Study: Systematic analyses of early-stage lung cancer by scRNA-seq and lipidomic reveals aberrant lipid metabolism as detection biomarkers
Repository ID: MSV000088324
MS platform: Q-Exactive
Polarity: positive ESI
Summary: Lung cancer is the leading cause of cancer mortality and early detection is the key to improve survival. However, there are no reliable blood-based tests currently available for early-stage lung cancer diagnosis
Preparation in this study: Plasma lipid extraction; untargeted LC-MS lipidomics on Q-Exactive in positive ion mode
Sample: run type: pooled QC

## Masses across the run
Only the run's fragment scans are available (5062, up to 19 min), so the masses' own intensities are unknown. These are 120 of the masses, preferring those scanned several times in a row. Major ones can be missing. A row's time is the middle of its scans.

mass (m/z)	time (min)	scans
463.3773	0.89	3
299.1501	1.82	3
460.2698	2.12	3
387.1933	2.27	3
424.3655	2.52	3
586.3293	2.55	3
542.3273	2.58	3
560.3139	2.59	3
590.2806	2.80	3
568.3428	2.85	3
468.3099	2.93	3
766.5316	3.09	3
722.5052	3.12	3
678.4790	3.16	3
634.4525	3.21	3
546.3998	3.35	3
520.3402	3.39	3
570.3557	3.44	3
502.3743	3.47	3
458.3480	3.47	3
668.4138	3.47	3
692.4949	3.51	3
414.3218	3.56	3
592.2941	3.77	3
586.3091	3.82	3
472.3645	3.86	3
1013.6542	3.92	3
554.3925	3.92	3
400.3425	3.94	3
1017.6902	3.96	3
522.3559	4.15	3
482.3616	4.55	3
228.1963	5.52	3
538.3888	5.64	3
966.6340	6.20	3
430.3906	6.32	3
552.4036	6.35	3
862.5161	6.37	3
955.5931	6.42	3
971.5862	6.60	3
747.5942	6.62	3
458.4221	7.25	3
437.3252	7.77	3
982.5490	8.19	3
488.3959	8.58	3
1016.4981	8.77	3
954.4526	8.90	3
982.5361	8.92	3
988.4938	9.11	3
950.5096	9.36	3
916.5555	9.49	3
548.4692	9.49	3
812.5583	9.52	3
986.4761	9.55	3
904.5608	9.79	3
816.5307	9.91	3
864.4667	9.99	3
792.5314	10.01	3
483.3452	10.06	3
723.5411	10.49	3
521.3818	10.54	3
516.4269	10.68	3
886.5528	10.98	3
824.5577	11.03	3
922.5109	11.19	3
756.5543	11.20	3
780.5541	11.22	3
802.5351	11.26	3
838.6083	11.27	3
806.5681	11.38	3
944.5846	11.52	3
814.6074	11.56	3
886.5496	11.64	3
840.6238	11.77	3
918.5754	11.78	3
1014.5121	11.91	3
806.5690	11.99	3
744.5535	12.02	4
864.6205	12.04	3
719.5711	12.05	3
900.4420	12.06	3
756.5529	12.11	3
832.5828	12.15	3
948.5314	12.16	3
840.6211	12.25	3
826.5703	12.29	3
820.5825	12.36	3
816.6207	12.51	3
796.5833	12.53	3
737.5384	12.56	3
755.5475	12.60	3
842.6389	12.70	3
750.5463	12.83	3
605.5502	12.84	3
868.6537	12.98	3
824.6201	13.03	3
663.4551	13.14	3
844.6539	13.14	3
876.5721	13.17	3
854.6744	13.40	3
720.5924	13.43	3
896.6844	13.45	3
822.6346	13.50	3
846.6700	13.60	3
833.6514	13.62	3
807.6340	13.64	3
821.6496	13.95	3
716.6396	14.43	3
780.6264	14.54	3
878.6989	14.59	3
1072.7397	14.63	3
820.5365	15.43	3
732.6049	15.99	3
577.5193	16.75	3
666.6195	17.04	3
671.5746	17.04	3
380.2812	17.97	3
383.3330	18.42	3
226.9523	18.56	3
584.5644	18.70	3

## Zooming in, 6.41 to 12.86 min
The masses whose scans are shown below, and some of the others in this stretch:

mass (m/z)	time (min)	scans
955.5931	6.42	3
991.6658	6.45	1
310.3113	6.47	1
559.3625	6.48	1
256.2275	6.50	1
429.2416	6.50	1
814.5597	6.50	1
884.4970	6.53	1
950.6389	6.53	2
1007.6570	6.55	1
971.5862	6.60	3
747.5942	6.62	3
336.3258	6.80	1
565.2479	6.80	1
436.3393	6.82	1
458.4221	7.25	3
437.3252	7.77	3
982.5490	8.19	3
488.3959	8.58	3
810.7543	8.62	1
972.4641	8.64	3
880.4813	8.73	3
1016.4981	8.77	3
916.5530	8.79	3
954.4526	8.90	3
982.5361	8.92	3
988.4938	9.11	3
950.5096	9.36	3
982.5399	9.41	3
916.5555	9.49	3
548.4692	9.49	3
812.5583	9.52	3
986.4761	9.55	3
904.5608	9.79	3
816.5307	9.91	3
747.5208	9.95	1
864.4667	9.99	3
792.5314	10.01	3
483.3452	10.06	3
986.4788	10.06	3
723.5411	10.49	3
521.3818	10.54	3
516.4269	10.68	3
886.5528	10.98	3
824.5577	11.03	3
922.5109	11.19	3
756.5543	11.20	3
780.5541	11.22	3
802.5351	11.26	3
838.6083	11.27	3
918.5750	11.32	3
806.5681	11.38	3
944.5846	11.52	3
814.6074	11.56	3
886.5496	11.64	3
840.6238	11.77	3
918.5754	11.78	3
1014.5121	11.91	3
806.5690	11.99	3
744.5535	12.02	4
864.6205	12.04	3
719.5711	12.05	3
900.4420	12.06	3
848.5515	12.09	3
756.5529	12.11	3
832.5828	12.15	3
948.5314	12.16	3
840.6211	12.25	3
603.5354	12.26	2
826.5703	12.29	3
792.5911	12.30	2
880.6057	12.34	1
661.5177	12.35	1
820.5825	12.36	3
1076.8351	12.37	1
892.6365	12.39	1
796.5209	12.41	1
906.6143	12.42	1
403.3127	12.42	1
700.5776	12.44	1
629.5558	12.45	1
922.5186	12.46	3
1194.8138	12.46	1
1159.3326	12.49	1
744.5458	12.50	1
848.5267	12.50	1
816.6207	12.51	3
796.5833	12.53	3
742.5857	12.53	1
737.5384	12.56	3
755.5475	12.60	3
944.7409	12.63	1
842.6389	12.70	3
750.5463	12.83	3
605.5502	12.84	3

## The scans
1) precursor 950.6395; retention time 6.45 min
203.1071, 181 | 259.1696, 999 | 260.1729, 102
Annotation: Ion formula probably C56H88NO11+.
Peaks:
m/z 203.1071 C13H15O2+
m/z 259.1696 C17H23O2+

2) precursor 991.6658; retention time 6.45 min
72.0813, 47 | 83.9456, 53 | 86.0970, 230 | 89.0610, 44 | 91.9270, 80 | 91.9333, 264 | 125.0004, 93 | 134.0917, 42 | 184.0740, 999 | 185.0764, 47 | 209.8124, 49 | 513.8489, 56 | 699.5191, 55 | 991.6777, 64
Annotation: Likely the lipid LPC 16:0 or its isomer PC O-16:0 (C24H50NO7P, [2M+H]+). This ion alone may not settle the call.
Peaks:
m/z 72.0813 C4H10N+
m/z 86.0970 C5H12N+
m/z 125.0004 C2H6O4P+
m/z 184.0740 C5H15NO4P+
m/z 991.6777 C48H101N2O14P2+ (precursor)

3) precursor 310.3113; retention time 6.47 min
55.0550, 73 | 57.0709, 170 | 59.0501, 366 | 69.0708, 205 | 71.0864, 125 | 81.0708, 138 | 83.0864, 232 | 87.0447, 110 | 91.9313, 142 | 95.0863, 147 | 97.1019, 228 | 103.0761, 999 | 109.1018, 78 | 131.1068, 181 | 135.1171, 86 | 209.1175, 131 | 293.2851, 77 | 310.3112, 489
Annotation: The ion is C20H40NO+. Likely class: Fatty Acyls.
Peaks:
m/z 55.0550 C4H7+
m/z 57.0709 C4H9+
m/z 59.0501 C3H7O+
m/z 69.0708 C5H9+
m/z 71.0864 C5H11+
m/z 81.0708 C6H9+
m/z 83.0864 C6H11+
m/z 95.0863 C7H11+
m/z 97.1019 C7H13+
m/z 109.1018 C8H13+
m/z 135.1171 C10H15+
m/z 293.2851 C20H37O+ (NH3 lost)
m/z 310.3112 C20H40NO+ (precursor)

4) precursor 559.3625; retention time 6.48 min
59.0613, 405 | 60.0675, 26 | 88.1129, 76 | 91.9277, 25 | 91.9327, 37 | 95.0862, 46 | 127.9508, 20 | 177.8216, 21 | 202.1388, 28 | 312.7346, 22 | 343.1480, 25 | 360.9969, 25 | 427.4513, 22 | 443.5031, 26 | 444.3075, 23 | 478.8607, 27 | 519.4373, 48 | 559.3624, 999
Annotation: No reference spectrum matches. No formula scored well. Small ions: 95.0862 C7H11+, 88.1129 C5H14N+, 59.0613 C2H7N2+.

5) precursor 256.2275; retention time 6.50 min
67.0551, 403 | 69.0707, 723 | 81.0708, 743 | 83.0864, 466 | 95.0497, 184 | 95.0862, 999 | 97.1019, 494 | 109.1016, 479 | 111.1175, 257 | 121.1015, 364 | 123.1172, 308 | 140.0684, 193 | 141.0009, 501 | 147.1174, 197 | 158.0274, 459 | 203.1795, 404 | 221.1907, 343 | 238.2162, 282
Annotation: C15H30NO2+; most likely C15H26O2 as [M+NH4]+. No structure assigned.
Peaks:
m/z 67.0551 C5H7+ (C10H23NO2 lost)
m/z 69.0707 C5H9+ (C10H21NO2 lost)
m/z 81.0708 C6H9+ (C9H21NO2 lost)
m/z 83.0864 C6H11+ (C9H19NO2 lost)
m/z 95.0497 C6H7O+
m/z 95.0862 C7H11+ (C8H19NO2 lost)
m/z 97.1019 C7H13+ (C8H17NO2 lost)
m/z 109.1016 C8H13+ (C7H17NO2 lost)
m/z 111.1175 C8H15+ (C7H15NO2 lost)
m/z 121.1015 C9H13+
m/z 123.1172 C9H15+ (C6H15NO2 lost)
m/z 203.1795 C15H23+ (2 H2O + NH3 lost)
m/z 221.1907 C15H25O+ (H2O + NH3 lost)

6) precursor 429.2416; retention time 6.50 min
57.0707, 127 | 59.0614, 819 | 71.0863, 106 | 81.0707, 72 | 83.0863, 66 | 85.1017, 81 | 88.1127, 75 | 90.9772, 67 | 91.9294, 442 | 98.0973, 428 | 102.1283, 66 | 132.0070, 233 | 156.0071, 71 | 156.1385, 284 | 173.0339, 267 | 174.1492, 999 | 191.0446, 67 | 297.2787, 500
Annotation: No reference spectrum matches. Ranked ion formulas (unconfirmed): C21H37N2O5S+ 0.13. Small ions: 102.1283 C6H16N+, 98.0973 C6H12N+, 88.1127 C5H14N+, 85.1017 C6H13+, 83.0863 C6H11+, 81.0707 C6H9+, 71.0863 C5H11+, 59.0614 C2H7N2+, 57.0707 C4H9+.

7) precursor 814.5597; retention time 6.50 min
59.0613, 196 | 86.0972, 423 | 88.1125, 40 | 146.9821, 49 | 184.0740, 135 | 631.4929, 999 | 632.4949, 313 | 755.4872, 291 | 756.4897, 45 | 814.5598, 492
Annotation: Likely the lipid PC 34:1;O2 (C42H82NO10P, [M+Na]+).
Peaks:
m/z 86.0972 C5H12N+
m/z 88.1125 C5H14N+
m/z 146.9821 C2H5NaO4P+
m/z 755.4872 C39H73NaO10P+ (C3H9N lost)
m/z 814.5598 C42H82NNaO10P+ (precursor)

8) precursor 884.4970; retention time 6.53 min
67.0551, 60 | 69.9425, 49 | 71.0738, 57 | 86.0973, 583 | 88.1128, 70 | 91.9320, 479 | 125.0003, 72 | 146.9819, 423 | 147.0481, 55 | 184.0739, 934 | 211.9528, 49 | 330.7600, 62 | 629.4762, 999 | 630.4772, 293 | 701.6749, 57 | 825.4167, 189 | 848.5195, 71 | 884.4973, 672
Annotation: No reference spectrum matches. No formula scored well. Small ions: 88.1128 C5H14N+, 86.0973 C5H12N+, 67.0551 C5H7+.

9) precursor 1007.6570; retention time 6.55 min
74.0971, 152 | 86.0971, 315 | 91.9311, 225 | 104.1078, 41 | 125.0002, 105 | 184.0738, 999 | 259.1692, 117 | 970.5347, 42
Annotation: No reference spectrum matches. No formula scored well. Small ions: 86.0971 C5H12N+, 74.0971 C4H12N+.

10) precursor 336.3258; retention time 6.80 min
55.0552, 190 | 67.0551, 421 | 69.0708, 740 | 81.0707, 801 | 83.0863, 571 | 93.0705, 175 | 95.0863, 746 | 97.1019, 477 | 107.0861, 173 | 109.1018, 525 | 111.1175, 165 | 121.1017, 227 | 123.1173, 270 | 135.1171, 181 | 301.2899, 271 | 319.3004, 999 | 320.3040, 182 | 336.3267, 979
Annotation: Tentatively the lipid FA 22:2 amide (C22H41NO, [M+H]+).
Peaks:
m/z 55.0552 C4H7+
m/z 67.0551 C5H7+
m/z 69.0708 C5H9+
m/z 81.0707 C6H9+
m/z 83.0863 C6H11+
m/z 93.0705 C7H9+
m/z 95.0863 C7H11+
m/z 97.1019 C7H13+
m/z 107.0861 C8H11+
m/z 109.1018 C8H13+
m/z 111.1175 C8H15+
m/z 121.1017 C9H13+
m/z 123.1173 C9H15+
m/z 135.1171 C10H15+
m/z 301.2899 C22H37+ (H2O + NH3 lost)
m/z 319.3004 C22H39O+ (NH3 lost)
m/z 336.3267 C22H42NO+ (precursor)

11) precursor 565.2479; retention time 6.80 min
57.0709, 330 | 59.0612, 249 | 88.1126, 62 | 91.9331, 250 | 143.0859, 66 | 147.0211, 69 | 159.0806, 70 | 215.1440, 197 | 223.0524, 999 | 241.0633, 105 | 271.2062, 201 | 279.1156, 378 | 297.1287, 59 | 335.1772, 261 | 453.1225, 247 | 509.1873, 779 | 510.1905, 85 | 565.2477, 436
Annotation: Ion formula probably C29H43O7P2+.
Peaks:
m/z 57.0709 C4H9+
m/z 143.0859 C11H11+
m/z 147.0211 C5H8O3P+
m/z 159.0806 C11H11O+
m/z 215.1440 C15H19O+
m/z 241.0633 C11H14O4P+
m/z 271.2062 C19H27O+
m/z 453.1225 C21H27O7P2+ (C8H16 lost)
m/z 509.1873 C25H35O7P2+ (C4H8 lost)
m/z 565.2477 C29H43O7P2+ (precursor)

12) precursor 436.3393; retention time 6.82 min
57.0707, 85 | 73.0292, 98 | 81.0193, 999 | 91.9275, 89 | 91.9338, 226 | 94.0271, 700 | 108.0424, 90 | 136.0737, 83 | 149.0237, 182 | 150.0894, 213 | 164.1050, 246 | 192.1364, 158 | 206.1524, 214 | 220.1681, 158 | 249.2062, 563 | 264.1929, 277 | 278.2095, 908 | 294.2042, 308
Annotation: Ion formula probably C26H46NO4+. This scan alone may not settle the call.
Peaks:
m/z 57.0707 C4H9+
m/z 73.0292 C3H5O2+
m/z 149.0237 C8H5O3+
m/z 249.2062 C13H29O4+ (C13H17N lost)

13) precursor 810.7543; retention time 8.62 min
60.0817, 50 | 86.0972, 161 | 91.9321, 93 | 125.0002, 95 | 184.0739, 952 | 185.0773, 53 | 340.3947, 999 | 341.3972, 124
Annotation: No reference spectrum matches. No formula scored well. Small ions: 86.0972 C5H12N+, 60.0817 C3H10N+.

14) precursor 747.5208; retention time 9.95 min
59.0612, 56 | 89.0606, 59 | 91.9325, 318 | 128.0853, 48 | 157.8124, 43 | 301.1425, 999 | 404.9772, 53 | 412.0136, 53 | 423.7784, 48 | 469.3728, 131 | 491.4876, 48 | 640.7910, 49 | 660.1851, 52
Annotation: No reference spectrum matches. No formula scored well. Small ions: 89.0606 C4H9O2+, 59.0612 C2H7N2+.

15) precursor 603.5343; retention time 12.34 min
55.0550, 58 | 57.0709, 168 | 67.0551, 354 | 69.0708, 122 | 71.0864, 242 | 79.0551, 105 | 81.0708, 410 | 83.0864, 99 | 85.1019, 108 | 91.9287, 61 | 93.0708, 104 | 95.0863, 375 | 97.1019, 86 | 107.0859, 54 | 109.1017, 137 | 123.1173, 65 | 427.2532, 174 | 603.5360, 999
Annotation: Ion formula probably C39H71O4+.
Peaks:
m/z 55.0550 C4H7+
m/z 57.0709 C4H9+
m/z 67.0551 C5H7+
m/z 69.0708 C5H9+
m/z 71.0864 C5H11+
m/z 79.0551 C6H7+
m/z 81.0708 C6H9+
m/z 83.0864 C6H11+
m/z 85.1019 C6H13+
m/z 93.0708 C7H9+
m/z 95.0863 C7H11+
m/z 97.1019 C7H13+
m/z 107.0859 C8H11+
m/z 109.1017 C8H13+
m/z 123.1173 C9H15+
m/z 603.5360 C39H71O4+ (precursor)

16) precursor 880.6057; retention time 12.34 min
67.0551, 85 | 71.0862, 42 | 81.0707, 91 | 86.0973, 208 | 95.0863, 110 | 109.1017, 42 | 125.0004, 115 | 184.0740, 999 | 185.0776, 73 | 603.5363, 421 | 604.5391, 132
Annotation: Tentatively PC(DiMe(11,5)/MonoMe(9,5)), CCCCCc1cc(C)c(CCCCCCCCC(=O)OC(COC(=O)CCCCCCCCCCc2oc(CCCCC)c(C)c2C)COP(=O)(O)OCC[N+](C)(C)C)o1 or a related isomer (C49H87NO10P, [M]+).
Peaks:
m/z 67.0551 C5H7+
m/z 71.0862 C5H11+
m/z 81.0707 C6H9+
m/z 86.0973 C5H12N+
m/z 95.0863 C7H11+
m/z 109.1017 C8H13+
m/z 125.0004 C2H6O4P+
m/z 184.0740 C5H15NO4P+
m/z 603.5363 C39H71O4+

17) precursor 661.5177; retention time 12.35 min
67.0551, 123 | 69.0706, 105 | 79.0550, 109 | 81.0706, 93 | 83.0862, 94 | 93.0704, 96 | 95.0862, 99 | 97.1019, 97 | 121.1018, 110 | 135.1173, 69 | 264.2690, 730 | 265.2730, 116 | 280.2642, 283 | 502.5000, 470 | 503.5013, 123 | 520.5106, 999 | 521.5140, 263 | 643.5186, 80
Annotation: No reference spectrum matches. Ranked ion formulas (unconfirmed): C39H69N2O6+ 0.11. Small ions: 135.1173 C10H15+, 121.1018 C9H13+, 97.1019 C7H13+, 95.0862 C7H11+, 93.0704 C7H9+, 83.0862 C6H11+, 81.0706 C6H9+, 79.0550 C6H7+, 69.0706 C5H9+, 67.0551 C5H7+.

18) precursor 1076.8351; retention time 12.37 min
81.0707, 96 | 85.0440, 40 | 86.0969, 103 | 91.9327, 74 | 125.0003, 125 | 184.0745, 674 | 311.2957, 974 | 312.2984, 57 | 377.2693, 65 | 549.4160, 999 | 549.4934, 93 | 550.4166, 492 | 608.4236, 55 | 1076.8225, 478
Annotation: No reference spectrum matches. No formula scored well. Small ions: 86.0969 C5H12N+, 81.0707 C6H9+.

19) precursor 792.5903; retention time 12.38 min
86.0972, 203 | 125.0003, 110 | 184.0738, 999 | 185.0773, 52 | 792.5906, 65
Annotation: Likely the lipid PC O-38:6 (C46H82NO7P, [M+H]+).
Peaks:
m/z 86.0972 C5H12N+
m/z 125.0003 C2H6O4P+
m/z 184.0738 C5H15NO4P+
m/z 792.5906 C46H83NO7P+ (precursor)

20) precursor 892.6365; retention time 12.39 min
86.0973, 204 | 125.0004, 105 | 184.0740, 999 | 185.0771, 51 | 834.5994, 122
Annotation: Ion formula probably C51H91NO9P+.
Peaks:
m/z 86.0973 C5H12N+
m/z 125.0004 C2H6O4P+
m/z 184.0740 C5H15NO4P+

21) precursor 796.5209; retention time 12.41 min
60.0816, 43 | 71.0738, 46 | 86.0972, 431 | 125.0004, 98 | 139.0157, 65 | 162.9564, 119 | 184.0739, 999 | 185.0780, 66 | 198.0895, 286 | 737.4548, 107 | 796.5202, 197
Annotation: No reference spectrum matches. No formula scored well. Neutral losses: C3H9N to 737.4548. Small ions: 86.0972 C5H12N+.

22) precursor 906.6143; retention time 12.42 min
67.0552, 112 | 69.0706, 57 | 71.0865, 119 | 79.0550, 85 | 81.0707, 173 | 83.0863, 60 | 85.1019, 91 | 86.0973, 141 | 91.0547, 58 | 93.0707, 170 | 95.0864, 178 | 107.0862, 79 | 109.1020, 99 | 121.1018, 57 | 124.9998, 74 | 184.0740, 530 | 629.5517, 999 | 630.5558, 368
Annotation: The ion is C47H89NO13P+. Likely class: Glycerophospholipids. This scan alone may not settle the call.
Peaks:
m/z 67.0552 C5H7+
m/z 69.0706 C5H9+
m/z 71.0865 C5H11+
m/z 79.0550 C6H7+
m/z 81.0707 C6H9+
m/z 83.0863 C6H11+
m/z 85.1019 C6H13+
m/z 91.0547 C7H7+
m/z 93.0707 C7H9+
m/z 95.0864 C7H11+
m/z 107.0862 C8H11+
m/z 109.1020 C8H13+
m/z 121.1018 C9H13+
m/z 124.9998 C2H6O4P+
m/z 184.0740 C5H15NO4P+
m/z 629.5517 C41H73O4+

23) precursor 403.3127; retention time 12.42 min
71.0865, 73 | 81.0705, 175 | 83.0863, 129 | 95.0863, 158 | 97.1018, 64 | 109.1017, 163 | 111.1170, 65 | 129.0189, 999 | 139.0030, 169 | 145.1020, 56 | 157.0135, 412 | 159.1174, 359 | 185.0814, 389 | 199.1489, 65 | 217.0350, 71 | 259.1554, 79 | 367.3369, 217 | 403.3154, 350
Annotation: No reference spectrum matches. No formula scored well. Neutral losses: HCl to 367.3369. Small ions: 159.1174 C12H15+, 145.1020 C11H13+, 111.1170 C8H15+, 109.1017 C8H13+, 97.1018 C7H13+, 95.0863 C7H11+, 83.0863 C6H11+, 81.0705 C6H9+, 71.0865 C5H11+.

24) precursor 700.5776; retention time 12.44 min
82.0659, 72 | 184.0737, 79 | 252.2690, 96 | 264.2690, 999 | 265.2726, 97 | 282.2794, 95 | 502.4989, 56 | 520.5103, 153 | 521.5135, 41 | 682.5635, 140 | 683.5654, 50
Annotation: [M+H]+ of C40H77NO8. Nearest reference: HexCer 18:1;O2/16:0; the fit is partial. (hexosylceramide).
Peaks:
m/z 252.2690 C17H34N+
m/z 264.2690 C18H34N+
m/z 282.2794 C18H36NO+
m/z 502.4989 C34H64NO+ (C6H14O7 lost)
m/z 520.5103 C34H66NO2+ (C6H12O6 lost)
m/z 682.5635 C40H76NO7+ (H2O lost)

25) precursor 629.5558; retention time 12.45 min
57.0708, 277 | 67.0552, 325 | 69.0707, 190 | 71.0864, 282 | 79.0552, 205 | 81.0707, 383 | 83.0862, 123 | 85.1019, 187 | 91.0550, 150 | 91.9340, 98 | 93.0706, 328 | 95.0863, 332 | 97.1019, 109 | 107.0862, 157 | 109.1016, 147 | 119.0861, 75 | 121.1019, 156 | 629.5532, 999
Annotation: Ion formula probably C37H74NO6+. What was isolated is the M+1 isotope of that ion.

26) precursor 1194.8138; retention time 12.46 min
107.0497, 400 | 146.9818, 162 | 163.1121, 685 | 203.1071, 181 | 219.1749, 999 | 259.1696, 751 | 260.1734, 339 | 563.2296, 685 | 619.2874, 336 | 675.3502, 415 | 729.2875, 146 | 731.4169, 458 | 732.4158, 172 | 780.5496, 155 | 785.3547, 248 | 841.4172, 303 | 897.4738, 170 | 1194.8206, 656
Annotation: Likely Antioxidant 1010, CC(C)(C)c1cc(CCC(=O)OCC(COC(=O)CCc2cc(C(C)(C)C)c(O)c(C(C)(C)C)c2)(COC(=O)CCc2cc(C(C)(C)C)c(O)c(C(C)(C)C)c2)COC(=O)CCc2cc(C(C)(C)C)c(O)c(C(C)(C)C)c2)cc(C(C)(C)C)c1O (C73H108O12, [M+NH4]+). This ion alone may not settle the call.
Peaks:
m/z 107.0497 C7H7O+ hydroxybenzyl
m/z 163.1121 C11H15O+
m/z 203.1071 C13H15O2+
m/z 219.1749 C15H23O+
m/z 259.1696 C17H23O2+
m/z 731.4169 C44H59O9+
m/z 732.4158 C43H58NO9+
m/z 780.5496 C47H74NO8+
m/z 785.3547 C45H53O12+
m/z 841.4172 C49H61O12+
m/z 1194.8206 C73H112NO12+ (precursor)

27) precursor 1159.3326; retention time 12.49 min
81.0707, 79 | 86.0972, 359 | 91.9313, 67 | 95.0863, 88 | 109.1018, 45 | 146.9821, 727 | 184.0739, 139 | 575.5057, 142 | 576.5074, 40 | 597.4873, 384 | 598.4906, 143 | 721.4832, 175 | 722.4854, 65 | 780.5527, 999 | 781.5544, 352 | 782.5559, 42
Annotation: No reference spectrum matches. No formula scored well. Small ions: 95.0863 C7H11+, 86.0972 C5H12N+, 81.0707 C6H9+.

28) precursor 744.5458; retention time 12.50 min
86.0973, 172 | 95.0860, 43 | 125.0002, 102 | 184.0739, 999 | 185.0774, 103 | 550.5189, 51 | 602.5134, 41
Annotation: Appears at about the same time as scan 24, and the two masses fit one molecule, C40H77NO8, as [M+H]+ there and [M+2Na-H]+ here. Without that clue: Tentatively the lipid PE 36:3 (C41H76NO8P, [M+H]+). What was isolated is the M+2 isotope of that ion.

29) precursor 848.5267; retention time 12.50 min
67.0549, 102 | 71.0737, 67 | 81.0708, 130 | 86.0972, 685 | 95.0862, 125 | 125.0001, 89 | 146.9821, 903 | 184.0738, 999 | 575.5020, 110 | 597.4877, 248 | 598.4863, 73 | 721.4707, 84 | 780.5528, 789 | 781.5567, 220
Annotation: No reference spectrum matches. No formula scored well. Small ions: 95.0862 C7H11+, 86.0972 C5H12N+, 81.0708 C6H9+, 67.0549 C5H7+.

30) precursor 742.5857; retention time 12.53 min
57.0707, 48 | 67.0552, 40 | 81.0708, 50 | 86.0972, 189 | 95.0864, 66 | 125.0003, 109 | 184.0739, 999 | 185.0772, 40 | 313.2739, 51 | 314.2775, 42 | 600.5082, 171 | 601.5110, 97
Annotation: Tentatively the lipid SM 36:4;O2 (C41H77N2O6P, [M+NH4]+).
Peaks:
m/z 57.0707 C4H9+
m/z 67.0552 C5H7+
m/z 81.0708 C6H9+
m/z 86.0972 C5H12N+
m/z 95.0864 C7H11+
m/z 125.0003 C2H6O4P+

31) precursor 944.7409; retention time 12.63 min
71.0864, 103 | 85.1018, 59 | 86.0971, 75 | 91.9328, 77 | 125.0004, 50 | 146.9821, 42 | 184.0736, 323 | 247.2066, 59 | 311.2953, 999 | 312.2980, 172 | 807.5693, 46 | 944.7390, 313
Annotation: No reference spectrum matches. No formula scored well. Small ions: 86.0971 C5H12N+, 85.1018 C6H13+, 71.0864 C5H11+.

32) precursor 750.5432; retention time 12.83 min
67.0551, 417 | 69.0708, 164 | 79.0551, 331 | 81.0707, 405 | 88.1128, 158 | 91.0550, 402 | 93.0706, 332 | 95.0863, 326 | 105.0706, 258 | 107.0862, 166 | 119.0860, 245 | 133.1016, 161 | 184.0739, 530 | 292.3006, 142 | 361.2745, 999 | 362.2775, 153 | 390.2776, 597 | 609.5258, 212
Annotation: The ion is C43H77NO7P+. Likely class: Glycerophospholipids.
Peaks:
m/z 67.0551 C5H7+
m/z 69.0708 C5H9+
m/z 79.0551 C6H7+
m/z 81.0707 C6H9+
m/z 88.1128 C5H14N+
m/z 91.0550 C7H7+
m/z 93.0706 C7H9+
m/z 95.0863 C7H11+
m/z 105.0706 C8H9+
m/z 107.0862 C8H11+
m/z 119.0860 C9H11+
m/z 133.1016 C10H13+
m/z 184.0739 C5H15NO4P+
m/z 292.3006 C20H38N+
m/z 361.2745 C23H37O3+
m/z 390.2776 C20H41NO4P+

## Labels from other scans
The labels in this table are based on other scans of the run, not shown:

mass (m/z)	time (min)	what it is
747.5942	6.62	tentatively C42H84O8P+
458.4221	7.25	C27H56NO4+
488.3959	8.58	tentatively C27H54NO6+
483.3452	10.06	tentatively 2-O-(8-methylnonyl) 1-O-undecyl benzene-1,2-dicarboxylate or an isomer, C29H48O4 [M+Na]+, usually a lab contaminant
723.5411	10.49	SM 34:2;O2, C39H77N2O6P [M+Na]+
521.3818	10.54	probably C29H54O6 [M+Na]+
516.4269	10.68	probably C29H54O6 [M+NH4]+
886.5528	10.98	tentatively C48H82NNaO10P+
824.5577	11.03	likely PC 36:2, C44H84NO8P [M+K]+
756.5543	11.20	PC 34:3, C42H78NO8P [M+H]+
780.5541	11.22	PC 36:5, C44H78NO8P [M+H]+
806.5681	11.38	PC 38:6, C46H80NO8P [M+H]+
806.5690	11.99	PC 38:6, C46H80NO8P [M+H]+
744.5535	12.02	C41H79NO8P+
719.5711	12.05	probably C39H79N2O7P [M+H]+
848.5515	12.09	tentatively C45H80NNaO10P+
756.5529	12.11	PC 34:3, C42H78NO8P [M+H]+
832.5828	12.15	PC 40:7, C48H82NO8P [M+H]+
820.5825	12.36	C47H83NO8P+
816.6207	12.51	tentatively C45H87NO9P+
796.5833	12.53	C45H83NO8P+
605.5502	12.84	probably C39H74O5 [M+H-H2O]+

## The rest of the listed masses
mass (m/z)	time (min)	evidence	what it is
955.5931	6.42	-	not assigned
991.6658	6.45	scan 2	likely LPC 16:0 or its isomer PC O-16:0, C24H50NO7P [2M+H]+, often an added standard
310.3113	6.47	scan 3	C20H40NO+
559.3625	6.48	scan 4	not assigned
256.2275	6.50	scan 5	probably C15H26O2 [M+NH4]+
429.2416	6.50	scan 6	not assigned
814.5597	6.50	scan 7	likely PC 34:1;O2, C42H82NO10P [M+Na]+
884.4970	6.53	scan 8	not assigned
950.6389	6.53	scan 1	tentatively C56H88NO11+
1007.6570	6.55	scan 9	not assigned
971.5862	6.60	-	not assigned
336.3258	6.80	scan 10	tentatively FA 22:2 amide, C22H41NO [M+H]+, usually a lab contaminant
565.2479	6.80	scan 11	tentatively C29H43O7P2+
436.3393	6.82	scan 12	tentatively C26H46NO4+
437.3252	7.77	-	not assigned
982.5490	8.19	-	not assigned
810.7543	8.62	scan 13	not assigned
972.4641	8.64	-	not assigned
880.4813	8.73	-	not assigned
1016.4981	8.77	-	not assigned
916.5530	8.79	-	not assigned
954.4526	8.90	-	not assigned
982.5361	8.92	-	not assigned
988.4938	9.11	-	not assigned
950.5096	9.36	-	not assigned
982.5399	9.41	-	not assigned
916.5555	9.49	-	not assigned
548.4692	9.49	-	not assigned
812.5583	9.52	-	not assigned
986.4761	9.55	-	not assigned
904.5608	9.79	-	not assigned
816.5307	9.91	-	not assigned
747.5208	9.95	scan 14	not assigned
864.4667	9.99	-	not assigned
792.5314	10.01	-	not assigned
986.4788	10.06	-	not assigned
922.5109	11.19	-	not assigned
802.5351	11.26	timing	probably [M+Na]+ of the molecule that gives 780.5541 (PC 36:5)
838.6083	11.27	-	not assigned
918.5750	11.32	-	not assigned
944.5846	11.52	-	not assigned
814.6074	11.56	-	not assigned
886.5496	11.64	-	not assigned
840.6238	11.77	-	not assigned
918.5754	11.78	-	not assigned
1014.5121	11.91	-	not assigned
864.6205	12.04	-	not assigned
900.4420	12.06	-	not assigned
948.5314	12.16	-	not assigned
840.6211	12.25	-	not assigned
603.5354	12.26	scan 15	tentatively C39H71O4+
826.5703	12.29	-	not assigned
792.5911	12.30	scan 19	likely PC O-38:6, C46H82NO7P [M+H]+
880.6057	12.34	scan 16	tentatively PC(DiMe(11,5)/MonoMe(9,5)) or an isomer, C49H87NO10P [M]+
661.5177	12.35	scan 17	not assigned
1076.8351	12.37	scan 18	not assigned
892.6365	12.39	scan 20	tentatively C51H91NO9P+
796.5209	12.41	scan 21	not assigned
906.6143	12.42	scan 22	probably C47H89NO13P+
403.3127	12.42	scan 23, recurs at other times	not assigned (perhaps background, or a peak's tail)
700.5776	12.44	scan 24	tentatively HexCer 18:1;O2/16:0 or an isomer, C40H77NO8 [M+H]+
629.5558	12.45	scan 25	perhaps an isotope peak of C37H74NO6+
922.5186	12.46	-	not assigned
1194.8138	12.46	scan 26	likely Antioxidant 1010, C73H108O12 [M+NH4]+, usually a lab contaminant
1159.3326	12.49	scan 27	not assigned
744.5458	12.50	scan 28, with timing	probably [M+2Na-H]+ of the molecule that gives 700.5776 (tentatively HexCer 18:1;O2/16:0 or an isomer)
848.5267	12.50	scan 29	not assigned
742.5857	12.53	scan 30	tentatively SM 36:4;O2, C41H77N2O6P [M+NH4]+
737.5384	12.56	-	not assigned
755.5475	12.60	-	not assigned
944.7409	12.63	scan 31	not assigned
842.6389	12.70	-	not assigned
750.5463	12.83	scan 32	C43H77NO7P+

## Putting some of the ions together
- At 11.22 min, 2 masses probably come from one molecule, PC 36:5 (C44H78NO8P): 780.5541 [M+H]+ and 802.5351 [M+Na]+.
- At 12.44 min, 2 masses probably come from one molecule, tentatively HexCer 18:1;O2/16:0 or an isomer (C40H77NO8): 700.5776 [M+H]+ and 744.5458 [M+2Na-H]+.